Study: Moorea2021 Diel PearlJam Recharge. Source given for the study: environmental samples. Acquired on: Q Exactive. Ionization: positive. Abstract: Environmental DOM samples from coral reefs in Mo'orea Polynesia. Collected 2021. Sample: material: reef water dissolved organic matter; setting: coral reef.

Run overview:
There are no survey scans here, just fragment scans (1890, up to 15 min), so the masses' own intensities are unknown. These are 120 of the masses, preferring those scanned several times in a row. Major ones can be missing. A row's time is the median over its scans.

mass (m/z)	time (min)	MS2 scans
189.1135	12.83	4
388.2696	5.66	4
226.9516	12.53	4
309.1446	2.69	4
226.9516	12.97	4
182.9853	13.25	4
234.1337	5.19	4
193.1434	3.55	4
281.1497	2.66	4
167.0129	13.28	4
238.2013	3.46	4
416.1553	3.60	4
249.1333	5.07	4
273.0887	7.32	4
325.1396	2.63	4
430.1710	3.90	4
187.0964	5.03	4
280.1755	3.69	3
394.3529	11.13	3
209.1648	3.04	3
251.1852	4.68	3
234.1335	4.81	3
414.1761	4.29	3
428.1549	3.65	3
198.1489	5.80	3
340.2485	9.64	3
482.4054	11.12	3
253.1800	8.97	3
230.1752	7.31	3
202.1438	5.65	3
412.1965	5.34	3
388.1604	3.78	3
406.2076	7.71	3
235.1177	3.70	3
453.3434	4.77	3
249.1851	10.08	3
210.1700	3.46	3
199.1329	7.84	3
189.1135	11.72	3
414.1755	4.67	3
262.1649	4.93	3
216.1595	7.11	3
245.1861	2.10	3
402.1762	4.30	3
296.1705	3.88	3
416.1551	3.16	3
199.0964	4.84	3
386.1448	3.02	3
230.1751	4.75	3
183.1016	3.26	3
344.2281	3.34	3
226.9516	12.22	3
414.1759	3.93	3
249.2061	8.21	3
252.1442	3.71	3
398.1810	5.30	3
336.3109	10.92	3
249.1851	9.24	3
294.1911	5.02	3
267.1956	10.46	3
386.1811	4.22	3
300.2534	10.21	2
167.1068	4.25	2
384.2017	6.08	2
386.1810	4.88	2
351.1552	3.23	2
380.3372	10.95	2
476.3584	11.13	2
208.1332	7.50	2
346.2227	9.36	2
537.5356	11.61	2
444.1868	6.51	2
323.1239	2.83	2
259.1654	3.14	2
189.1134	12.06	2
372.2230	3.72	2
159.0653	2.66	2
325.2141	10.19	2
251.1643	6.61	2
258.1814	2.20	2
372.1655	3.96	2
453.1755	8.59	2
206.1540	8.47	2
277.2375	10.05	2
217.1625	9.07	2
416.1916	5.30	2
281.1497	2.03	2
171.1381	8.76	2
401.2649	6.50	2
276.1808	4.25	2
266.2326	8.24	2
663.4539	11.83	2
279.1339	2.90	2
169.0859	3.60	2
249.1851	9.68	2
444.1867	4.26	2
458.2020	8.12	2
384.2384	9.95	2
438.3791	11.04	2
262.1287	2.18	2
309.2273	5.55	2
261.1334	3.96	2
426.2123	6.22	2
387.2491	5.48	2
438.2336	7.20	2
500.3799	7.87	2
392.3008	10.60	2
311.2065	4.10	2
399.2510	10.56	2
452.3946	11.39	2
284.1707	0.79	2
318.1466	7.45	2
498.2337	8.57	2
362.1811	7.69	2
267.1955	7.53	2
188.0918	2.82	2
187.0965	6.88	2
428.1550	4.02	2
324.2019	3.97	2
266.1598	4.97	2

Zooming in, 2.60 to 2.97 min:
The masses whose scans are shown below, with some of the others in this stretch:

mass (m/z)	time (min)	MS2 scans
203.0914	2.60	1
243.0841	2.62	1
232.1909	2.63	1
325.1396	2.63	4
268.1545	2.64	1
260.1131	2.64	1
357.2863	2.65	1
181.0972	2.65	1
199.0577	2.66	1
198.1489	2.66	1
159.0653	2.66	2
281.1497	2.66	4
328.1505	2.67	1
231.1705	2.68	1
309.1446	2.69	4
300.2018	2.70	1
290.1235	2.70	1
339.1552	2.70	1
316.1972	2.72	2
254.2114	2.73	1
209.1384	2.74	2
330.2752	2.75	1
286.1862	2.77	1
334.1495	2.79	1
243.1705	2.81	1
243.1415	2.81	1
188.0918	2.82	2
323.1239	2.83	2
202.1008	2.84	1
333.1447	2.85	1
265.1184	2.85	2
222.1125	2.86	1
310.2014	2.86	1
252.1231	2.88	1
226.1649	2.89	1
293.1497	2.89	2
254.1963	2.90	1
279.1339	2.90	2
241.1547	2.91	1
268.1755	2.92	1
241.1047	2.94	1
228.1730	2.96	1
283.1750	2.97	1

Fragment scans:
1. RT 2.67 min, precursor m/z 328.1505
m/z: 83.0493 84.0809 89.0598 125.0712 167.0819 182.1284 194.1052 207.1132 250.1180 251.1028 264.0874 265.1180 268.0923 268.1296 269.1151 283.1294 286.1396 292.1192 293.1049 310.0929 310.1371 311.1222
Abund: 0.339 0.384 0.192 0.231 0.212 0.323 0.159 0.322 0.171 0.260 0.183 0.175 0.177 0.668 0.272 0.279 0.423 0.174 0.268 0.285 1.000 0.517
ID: Neutral losses: C2H2O to 286.1396, CH3NO to 283.1294, C2H4O2 to 268.1296, C8H13NO5 to 125.0712. By mass alone: 167.0819 C8H11N2O2+, 125.0712 C6H9N2O+, 89.0598 C4H9O2+, 84.0809 C5H10N+, 83.0493 C5H7O+. Often a marker: 89.0598 (polyethylene glycol unit), 84.0809 (lysine or pipecolate immonium); isomers are possible.

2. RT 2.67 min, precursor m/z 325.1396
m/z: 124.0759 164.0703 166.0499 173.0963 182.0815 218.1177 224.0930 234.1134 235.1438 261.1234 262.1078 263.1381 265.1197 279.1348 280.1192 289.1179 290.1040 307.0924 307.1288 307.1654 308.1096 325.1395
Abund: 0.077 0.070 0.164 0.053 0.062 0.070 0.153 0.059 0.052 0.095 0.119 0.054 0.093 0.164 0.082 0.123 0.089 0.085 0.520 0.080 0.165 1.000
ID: Ion C15H21N2O6+, likely [M+H]+ of C15H20N2O6; structure open.
Fragment ions: m/z 124.0759 C7H10NO+; m/z 164.0703 C9H10NO2+ loss of C6H11NO4; m/z 166.0499 C8H8NO3+ loss of C7H13NO3; m/z 173.0963 C12H13O+ loss of C3H8N2O5; m/z 182.0815 C9H12NO3+ loss of C6H9NO3; m/z 218.1177 C13H16NO2+ loss of C2H5NO4; m/z 234.1134 C13H16NO3+ loss of C2H5NO3; m/z 235.1438 C13H19N2O2+ loss of C2H2O4; m/z 261.1234 C14H17N2O3+ loss of CH2O2 + H2O; m/z 262.1078 C14H16NO4+ loss of CH5NO2; m/z 279.1348 C14H19N2O4+ loss of CH2O2; m/z 280.1192 C14H18NO5+ loss of CH3NO; m/z 289.1179 C15H17N2O4+ loss of 2 H2O; m/z 307.1288 C15H19N2O5+ loss of H2O; m/z 325.1395 C15H21N2O6+ (precursor)

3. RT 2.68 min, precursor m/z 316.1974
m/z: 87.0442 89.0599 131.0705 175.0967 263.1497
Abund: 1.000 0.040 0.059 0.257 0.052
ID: Tentative composition C12H30NO8+.
Fragment ions: m/z 87.0442 C4H7O2+; m/z 89.0599 C4H9O2+; m/z 131.0705 C6H11O3+; m/z 263.1497 C12H23O6+ loss of 2 H2O + NH3

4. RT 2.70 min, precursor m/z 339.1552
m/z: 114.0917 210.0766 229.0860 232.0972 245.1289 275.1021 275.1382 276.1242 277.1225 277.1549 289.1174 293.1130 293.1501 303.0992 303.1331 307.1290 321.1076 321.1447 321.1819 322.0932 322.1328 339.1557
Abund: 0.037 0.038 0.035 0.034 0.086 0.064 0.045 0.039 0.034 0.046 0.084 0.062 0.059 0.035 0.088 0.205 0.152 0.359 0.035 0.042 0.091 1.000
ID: The ion is C16H23N2O6+.
Candidates for C16H22N2O6 [M+H]+, with the chance of each: 0.13 Pyriferine b, C=C1CCC(OC)C(=O)C1=C(O)C1(C)NC(=O)CCC(N)C(=O)O1; 0.87 something else
Fragment ions: m/z 114.0917 C6H12NO+; m/z 210.0766 C10H12NO4+ loss of C6H11NO2; m/z 229.0860 C14H13O3+; m/z 232.0972 C13H14NO3+ loss of C3H9NO3; m/z 245.1289 C14H17N2O2+ loss of C2H6O4; m/z 275.1021 C14H15N2O4+; m/z 276.1242 C15H18NO4+ loss of CH5NO2; m/z 277.1549 C15H21N2O3+ loss of CH2O3; m/z 293.1130 C14H17N2O5+ loss of C2H6O; m/z 293.1501 C15H21N2O4+ loss of CH2O2; m/z 307.1290 C15H19N2O5+ loss of CH4O; m/z 321.1447 C16H21N2O5+ loss of H2O; m/z 339.1557 C16H23N2O6+ (precursor)

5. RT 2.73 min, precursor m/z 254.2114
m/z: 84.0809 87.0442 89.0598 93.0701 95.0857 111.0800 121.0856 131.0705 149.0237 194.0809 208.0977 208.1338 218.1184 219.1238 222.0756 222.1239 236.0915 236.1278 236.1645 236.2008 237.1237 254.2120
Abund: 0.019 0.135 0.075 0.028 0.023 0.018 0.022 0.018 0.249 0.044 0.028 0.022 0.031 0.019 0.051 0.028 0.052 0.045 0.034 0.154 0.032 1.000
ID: Tentative composition C15H28NO2+.

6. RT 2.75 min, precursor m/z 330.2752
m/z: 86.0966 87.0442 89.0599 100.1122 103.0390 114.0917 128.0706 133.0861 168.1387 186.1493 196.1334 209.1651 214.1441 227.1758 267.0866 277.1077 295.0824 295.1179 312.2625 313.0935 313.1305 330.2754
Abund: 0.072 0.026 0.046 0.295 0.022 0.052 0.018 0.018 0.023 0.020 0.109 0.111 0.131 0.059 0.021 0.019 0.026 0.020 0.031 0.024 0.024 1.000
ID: Tentative composition C17H36N3O3+.
Fragment ions: m/z 86.0966 C5H12N+; m/z 87.0442 C4H7O2+; m/z 100.1122 C6H14N+; m/z 103.0390 C4H7O3+; m/z 114.0917 C6H12NO+; m/z 128.0706 C6H10NO2+; m/z 168.1387 C10H18NO+ loss of C7H18N2O2; m/z 186.1493 C10H20NO2+ loss of C7H16N2O; m/z 214.1441 C11H20NO3+ loss of C6H16N2; m/z 227.1758 C12H23N2O2+ loss of C5H13NO; m/z 330.2754 C17H36N3O3+ (precursor)

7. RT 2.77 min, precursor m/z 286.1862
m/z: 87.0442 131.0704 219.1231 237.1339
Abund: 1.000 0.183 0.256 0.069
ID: Ion C11H28NO7+, likely [M+NH4]+ of C11H24O7; structure open.
Candidates for C11H24O7 [M+NH4]+, with the chance of each: 0.15 COC(O)COCCOCCOCCOCCO; 0.85 something else
Fragment ions: m/z 87.0442 C4H7O2+; m/z 131.0704 C6H11O3+; m/z 219.1231 C10H19O5+; m/z 237.1339 C10H21O6+

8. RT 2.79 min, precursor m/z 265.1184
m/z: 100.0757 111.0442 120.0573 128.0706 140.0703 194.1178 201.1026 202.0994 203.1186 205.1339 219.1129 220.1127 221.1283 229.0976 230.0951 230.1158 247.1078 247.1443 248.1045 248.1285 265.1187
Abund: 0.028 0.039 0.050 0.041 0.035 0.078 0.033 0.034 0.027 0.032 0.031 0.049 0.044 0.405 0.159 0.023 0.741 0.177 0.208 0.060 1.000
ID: Tentative composition C13H17N2O4+. Another ion of the same compound would help confirm this.
Fragment ions: m/z 111.0442 C6H7O2+ loss of C7H10N2O2; m/z 128.0706 C6H10NO2+ loss of C7H7NO2; m/z 140.0703 C7H10NO2+ loss of C6H7NO2; m/z 194.1178 C11H16NO2+ loss of C2HNO2; m/z 201.1026 C12H13N2O+ loss of CH2O2 + H2O; m/z 219.1129 C12H15N2O2+ loss of CH2O2; m/z 221.1283 C12H17N2O2+ loss of CO2; m/z 229.0976 C13H13N2O2+ loss of 2 H2O; m/z 247.1078 C13H15N2O3+ loss of H2O; m/z 265.1187 C13H17N2O4+ (precursor)

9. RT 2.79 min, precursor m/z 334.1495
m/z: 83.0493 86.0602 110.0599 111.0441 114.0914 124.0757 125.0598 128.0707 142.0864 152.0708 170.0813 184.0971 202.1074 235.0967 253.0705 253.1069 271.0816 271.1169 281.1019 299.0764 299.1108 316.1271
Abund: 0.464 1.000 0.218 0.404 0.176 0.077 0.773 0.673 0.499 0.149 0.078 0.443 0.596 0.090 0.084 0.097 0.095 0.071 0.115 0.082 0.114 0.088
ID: The ion is C14H24NO8+.
Fragment ions: m/z 83.0493 C5H7O+; m/z 111.0441 C6H7O2+; m/z 125.0598 C7H9O2+; m/z 152.0708 C8H10NO2+ loss of C6H14O6; m/z 170.0813 C8H12NO3+ loss of C6H12O5; m/z 184.0971 C9H14NO3+ loss of C5H10O5; m/z 202.1074 C9H16NO4+ loss of C5H8O4; m/z 235.0967 C13H15O4+; m/z 253.0705 C12H13O6+; m/z 253.1069 C13H17O5+; m/z 271.0816 C12H15O7+; m/z 271.1169 C13H19O6+ loss of CH5NO2; m/z 281.1019 C14H17O6+ loss of 2 H2O + NH3

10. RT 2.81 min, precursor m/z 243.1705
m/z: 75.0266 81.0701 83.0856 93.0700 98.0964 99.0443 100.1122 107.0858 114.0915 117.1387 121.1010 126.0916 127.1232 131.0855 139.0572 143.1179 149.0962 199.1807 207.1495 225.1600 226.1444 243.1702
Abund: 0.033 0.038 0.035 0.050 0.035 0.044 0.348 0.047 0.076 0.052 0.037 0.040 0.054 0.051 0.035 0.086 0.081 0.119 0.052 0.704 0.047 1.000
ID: Ion C12H23N2O3+, likely [M+H]+ of C12H22N2O3; structure open.
Fragment ions: m/z 81.0701 C6H9+ loss of C6H14N2O3; m/z 83.0856 C6H11+ loss of C6H12N2O3; m/z 93.0700 C7H9+ loss of C5H14N2O3; m/z 98.0964 C6H12N+ loss of C6H11NO3; m/z 99.0443 C5H7O2+ loss of C7H16N2O; m/z 100.1122 C6H14N+ loss of C6H9NO3; m/z 107.0858 C8H11+ loss of C4H12N2O3; m/z 114.0915 C6H12NO+ loss of C6H11NO2; m/z 117.1387 C6H17N2+ loss of C6H6O3; m/z 121.1010 C9H13+ loss of C3H10N2O3; m/z 126.0916 C7H12NO+ loss of C5H11NO2; m/z 127.1232 C7H15N2+ loss of C5H8O3; m/z 131.0855 C10H11+; m/z 143.1179 C7H15N2O+ loss of C5H8O2; m/z 149.0962 C10H13O+; m/z 199.1807 C11H23N2O+ loss of CO2; m/z 207.1495 C12H19N2O+ loss of 2 H2O; m/z 225.1600 C12H21N2O2+ loss of H2O; m/z 226.1444 C12H20NO3+ loss of NH3; m/z 243.1702 C12H23N2O3+ (precursor)

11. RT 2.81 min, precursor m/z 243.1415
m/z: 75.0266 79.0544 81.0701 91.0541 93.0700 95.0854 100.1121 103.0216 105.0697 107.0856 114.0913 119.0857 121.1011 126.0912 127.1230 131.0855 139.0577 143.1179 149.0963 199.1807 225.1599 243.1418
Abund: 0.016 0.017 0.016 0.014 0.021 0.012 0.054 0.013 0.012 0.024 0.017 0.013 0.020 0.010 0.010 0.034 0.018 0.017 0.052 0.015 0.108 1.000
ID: By mass alone: 143.1179 C7H15N2O+, 121.1011 C9H13+, 114.0913 C6H12NO+, 107.0856 C8H11+, 95.0854 C7H11+, 93.0700 C7H9+, 81.0701 C6H9+, 79.0544 C6H7+.

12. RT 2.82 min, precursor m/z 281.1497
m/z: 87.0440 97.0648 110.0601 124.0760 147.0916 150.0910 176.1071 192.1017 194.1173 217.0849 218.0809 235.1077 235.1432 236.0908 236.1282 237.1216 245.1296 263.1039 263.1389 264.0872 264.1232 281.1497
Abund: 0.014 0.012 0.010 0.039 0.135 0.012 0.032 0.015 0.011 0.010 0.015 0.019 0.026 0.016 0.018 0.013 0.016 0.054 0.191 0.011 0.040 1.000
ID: The ion is C14H21N2O4+.
Fragment ions: m/z 87.0440 C4H7O2+ loss of C10H14N2O2; m/z 97.0648 C6H9O+ loss of C8H12N2O3; m/z 110.0601 C6H8NO+ loss of C8H13NO3; m/z 124.0760 C7H10NO+ loss of C7H11NO3; m/z 147.0916 C9H11N2+ loss of C5H10O4; m/z 150.0910 C9H12NO+ loss of C5H9NO3; m/z 176.1071 C11H14NO+ loss of C3H7NO3; m/z 192.1017 C11H14NO2+ loss of C3H7NO2; m/z 194.1173 C11H16NO2+ loss of C3H5NO2; m/z 218.0809 C12H12NO3+; m/z 235.1077 C12H15N2O3+ loss of C2H6O; m/z 236.1282 C13H18NO3+ loss of CH3NO; m/z 245.1296 C14H17N2O2+ loss of 2 H2O; m/z 263.1389 C14H19N2O3+ loss of H2O; m/z 264.1232 C14H18NO4+ loss of NH3; m/z 281.1497 C14H21N2O4+ (precursor)

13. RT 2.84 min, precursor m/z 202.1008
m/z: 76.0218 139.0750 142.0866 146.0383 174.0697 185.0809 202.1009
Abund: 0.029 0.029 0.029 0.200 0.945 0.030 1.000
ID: Ion C8H16N3OS+, likely [M+H]+ of C8H15N3OS; structure open.
Candidates for C8H15N3OS [M+H]+, with the chance of each: 0.07 CCN=c1sn(CC)c(=O)n1CC (in silico); 0.04 CCn1c(=O)n(CC)n(CC)c1=S (in silico); 0.89 something else
Fragment ions: m/z 146.0383 C4H8N3OS+ loss of C4H8; m/z 174.0697 C6H12N3OS+ loss of C2H4; m/z 202.1009 C8H16N3OS+ (precursor)

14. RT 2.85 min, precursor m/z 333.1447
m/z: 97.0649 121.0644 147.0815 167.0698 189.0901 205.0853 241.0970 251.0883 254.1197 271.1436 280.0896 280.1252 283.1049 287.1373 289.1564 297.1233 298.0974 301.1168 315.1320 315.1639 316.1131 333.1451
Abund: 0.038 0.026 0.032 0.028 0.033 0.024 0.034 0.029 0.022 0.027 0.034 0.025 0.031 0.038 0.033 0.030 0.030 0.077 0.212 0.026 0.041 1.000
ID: Tentative composition C17H21N2O5+. This scan alone may not settle the call.

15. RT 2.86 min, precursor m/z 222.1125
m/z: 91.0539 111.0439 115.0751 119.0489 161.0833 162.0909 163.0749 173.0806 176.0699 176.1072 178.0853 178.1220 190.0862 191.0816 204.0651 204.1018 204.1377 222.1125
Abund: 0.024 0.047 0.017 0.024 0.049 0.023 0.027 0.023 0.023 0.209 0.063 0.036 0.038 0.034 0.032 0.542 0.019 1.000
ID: Ion C12H16NO3+, likely [M+H]+ of C12H15NO3; structure open.
Fragment ions: m/z 91.0539 C7H7+ loss of C5H9NO3; m/z 111.0439 C6H7O2+ loss of C6H9NO; m/z 119.0489 C8H7O+ loss of C4H9NO2; m/z 162.0909 C10H12NO+ loss of C2H4O2; m/z 163.0749 C10H11O2+ loss of C2H5NO; m/z 176.0699 C10H10NO2+ loss of C2H6O; m/z 176.1072 C11H14NO+ loss of CH2O2; m/z 178.1220 C11H16NO+ loss of CO2; m/z 190.0862 C11H12NO2+ loss of CH4O; m/z 204.1018 C12H14NO2+ loss of H2O; m/z 222.1125 C12H16NO3+ (precursor)

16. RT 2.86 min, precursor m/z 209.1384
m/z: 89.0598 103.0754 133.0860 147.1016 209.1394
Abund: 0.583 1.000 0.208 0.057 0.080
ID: The ion is C9H21O5+. Likely class: Organooxygen compounds.
Fragment ions: m/z 89.0598 C4H9O2+ loss of C5H12O3; m/z 103.0754 C5H11O2+ loss of C4H10O3; m/z 133.0860 C6H13O3+ loss of C3H8O2; m/z 147.1016 C7H15O3+ loss of C2H6O2; m/z 209.1394 C9H21O5+ (precursor)

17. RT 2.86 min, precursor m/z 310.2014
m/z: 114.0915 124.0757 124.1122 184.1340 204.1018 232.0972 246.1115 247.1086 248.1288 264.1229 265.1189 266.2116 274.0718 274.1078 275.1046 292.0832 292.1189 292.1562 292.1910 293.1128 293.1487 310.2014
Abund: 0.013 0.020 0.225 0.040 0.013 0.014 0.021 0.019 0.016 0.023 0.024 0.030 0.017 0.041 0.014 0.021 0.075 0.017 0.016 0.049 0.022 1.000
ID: Tentative composition C17H28NO4+. This scan alone may not settle the call.
Fragment ions: m/z 114.0915 C6H12NO+ loss of C11H16O3; m/z 124.0757 C7H10NO+ loss of C10H18O3; m/z 124.1122 C8H14N+ loss of C9H14O4; m/z 184.1340 C10H18NO2+ loss of C7H10O2; m/z 248.1288 C14H18NO3+; m/z 266.2116 C16H28NO2+ loss of CO2; m/z 292.1910 C17H26NO3+ loss of H2O; m/z 310.2014 C17H28NO4+ (precursor)

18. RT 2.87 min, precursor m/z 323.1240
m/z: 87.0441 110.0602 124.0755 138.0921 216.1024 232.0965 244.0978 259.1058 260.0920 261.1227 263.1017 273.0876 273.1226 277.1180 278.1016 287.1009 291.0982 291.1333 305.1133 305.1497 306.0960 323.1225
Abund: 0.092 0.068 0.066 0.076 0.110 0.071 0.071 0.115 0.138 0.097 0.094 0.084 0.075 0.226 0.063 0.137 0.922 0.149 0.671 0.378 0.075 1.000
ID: The ion is C15H19N2O6+.
Fragment ions: m/z 87.0441 C4H7O2+; m/z 110.0602 C6H8NO+; m/z 124.0755 C7H10NO+ loss of C8H9NO5; m/z 138.0921 C8H12NO+ loss of C7H7NO5; m/z 216.1024 C13H14NO2+ loss of C2H5NO4; m/z 232.0965 C13H14NO3+ loss of C2H5NO3; m/z 244.0978 C14H14NO3+ loss of CH5NO3; m/z 259.1058 C11H17NO6+•; m/z 260.0920 C14H14NO4+ loss of CH5NO2; m/z 261.1227 C14H17N2O3+ loss of CH2O3; m/z 273.0876 C14H13N2O4+; m/z 277.1180 C14H17N2O4+ loss of CH2O2; m/z 278.1016 C14H16NO5+ loss of CH3NO; m/z 291.0982 C14H15N2O5+ loss of CH4O; m/z 305.1133 C15H17N2O5+ loss of H2O; m/z 323.1225 C15H19N2O6+ (precursor)

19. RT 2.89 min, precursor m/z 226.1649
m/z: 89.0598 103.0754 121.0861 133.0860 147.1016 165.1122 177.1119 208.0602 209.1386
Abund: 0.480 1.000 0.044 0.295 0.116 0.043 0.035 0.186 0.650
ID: [M+NH4]+ of C9H20O5, probably COCCOCCOCCOCCO. Likely class: Organooxygen compounds.
Candidates for C9H20O5 [M+NH4]+, with the chance of each: 0.71 COCCOCCOCCOCCO; 0.29 something else
Fragment ions: m/z 89.0598 C4H9O2+; m/z 103.0754 C5H11O2+; m/z 121.0861 C5H13O3+ loss of C4H11NO2; m/z 133.0860 C6H13O3+; m/z 147.1016 C7H15O3+; m/z 165.1122 C7H17O4+ loss of C2H7NO; m/z 209.1386 C9H21O5+ loss of NH3

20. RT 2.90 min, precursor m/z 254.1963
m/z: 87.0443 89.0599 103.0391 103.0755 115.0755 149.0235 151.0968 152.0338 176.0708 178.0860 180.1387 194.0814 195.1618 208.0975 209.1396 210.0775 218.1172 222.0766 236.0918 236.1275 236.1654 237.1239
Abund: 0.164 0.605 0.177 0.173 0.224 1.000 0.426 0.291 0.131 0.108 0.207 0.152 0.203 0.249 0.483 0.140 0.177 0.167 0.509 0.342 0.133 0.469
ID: Tentative composition C11H28NO5+. This scan alone may not settle the call.

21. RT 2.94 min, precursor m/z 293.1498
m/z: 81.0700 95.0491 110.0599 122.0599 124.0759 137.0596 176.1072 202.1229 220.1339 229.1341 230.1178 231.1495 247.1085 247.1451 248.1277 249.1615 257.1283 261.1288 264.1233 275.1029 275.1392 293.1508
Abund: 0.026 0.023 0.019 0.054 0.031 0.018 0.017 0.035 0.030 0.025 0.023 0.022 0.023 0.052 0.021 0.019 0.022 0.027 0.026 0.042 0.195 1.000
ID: The ion is C15H21N2O4+.
Fragment ions: m/z 81.0700 C6H9+; m/z 95.0491 C6H7O+ loss of C9H14N2O3; m/z 110.0599 C6H8NO+ loss of C9H13NO3; m/z 122.0599 C7H8NO+ loss of C8H13NO3; m/z 124.0759 C7H10NO+ loss of C8H11NO3; m/z 137.0596 C8H9O2+ loss of C7H12N2O2; m/z 176.1072 C11H14NO+ loss of C4H7NO3; m/z 202.1229 C13H16NO+ loss of C2H5NO3; m/z 220.1339 C13H18NO2+ loss of C2H3NO2; m/z 229.1341 C14H17N2O+ loss of CH2O2 + H2O; m/z 230.1178 C14H16NO2+ loss of CH5NO2; m/z 231.1495 C14H19N2O+ loss of CH2O3; m/z 247.1085 C13H15N2O3+ loss of C2H6O; m/z 247.1451 C14H19N2O2+ loss of CH2O2; m/z 248.1277 C14H18NO3+ loss of CH3NO; m/z 257.1283 C15H17N2O2+ loss of 2 H2O; m/z 264.1233 C14H18NO4+ loss of CH3N; m/z 275.1392 C15H19N2O3+ loss of H2O; m/z 293.1508 C15H21N2O4+ (precursor)

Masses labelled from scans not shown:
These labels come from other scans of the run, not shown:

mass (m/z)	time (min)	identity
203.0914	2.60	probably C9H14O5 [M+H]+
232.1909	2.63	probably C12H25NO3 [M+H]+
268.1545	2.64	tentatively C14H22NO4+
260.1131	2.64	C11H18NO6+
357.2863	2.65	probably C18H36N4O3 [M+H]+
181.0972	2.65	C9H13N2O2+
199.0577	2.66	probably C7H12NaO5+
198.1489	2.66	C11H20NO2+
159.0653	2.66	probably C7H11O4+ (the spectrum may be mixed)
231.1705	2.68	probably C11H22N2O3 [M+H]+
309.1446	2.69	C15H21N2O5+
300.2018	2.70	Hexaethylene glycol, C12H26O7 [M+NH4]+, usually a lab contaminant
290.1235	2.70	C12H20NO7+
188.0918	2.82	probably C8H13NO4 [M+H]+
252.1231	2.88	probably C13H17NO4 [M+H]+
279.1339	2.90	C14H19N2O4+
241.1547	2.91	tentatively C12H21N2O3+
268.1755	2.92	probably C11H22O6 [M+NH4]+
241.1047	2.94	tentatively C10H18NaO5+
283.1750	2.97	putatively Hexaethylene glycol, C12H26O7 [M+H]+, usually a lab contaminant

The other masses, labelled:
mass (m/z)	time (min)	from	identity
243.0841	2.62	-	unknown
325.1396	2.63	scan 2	probably C15H20N2O6 [M+H]+
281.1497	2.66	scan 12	C14H21N2O4+
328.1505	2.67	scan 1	unknown
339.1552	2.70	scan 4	C16H23N2O6+
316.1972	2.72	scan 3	tentatively C12H30NO8+
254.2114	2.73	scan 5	tentatively C15H28NO2+
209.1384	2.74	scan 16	C9H21O5+
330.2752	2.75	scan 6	tentatively C17H36N3O3+
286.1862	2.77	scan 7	probably C11H24O7 [M+NH4]+
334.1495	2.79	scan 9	C14H24NO8+
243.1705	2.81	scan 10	probably C12H22N2O3 [M+H]+
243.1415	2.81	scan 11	unknown
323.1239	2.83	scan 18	C15H19N2O6+
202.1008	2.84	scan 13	probably C8H15N3OS [M+H]+
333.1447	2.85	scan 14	tentatively C17H21N2O5+
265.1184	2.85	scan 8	tentatively C13H17N2O4+
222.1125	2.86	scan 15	probably C12H15NO3 [M+H]+
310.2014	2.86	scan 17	tentatively C17H28NO4+
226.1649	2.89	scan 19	likely COCCOCCOCCOCCO, C9H20O5 [M+NH4]+, usually a lab contaminant
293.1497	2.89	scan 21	C15H21N2O4+
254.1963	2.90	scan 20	tentatively C11H28NO5+
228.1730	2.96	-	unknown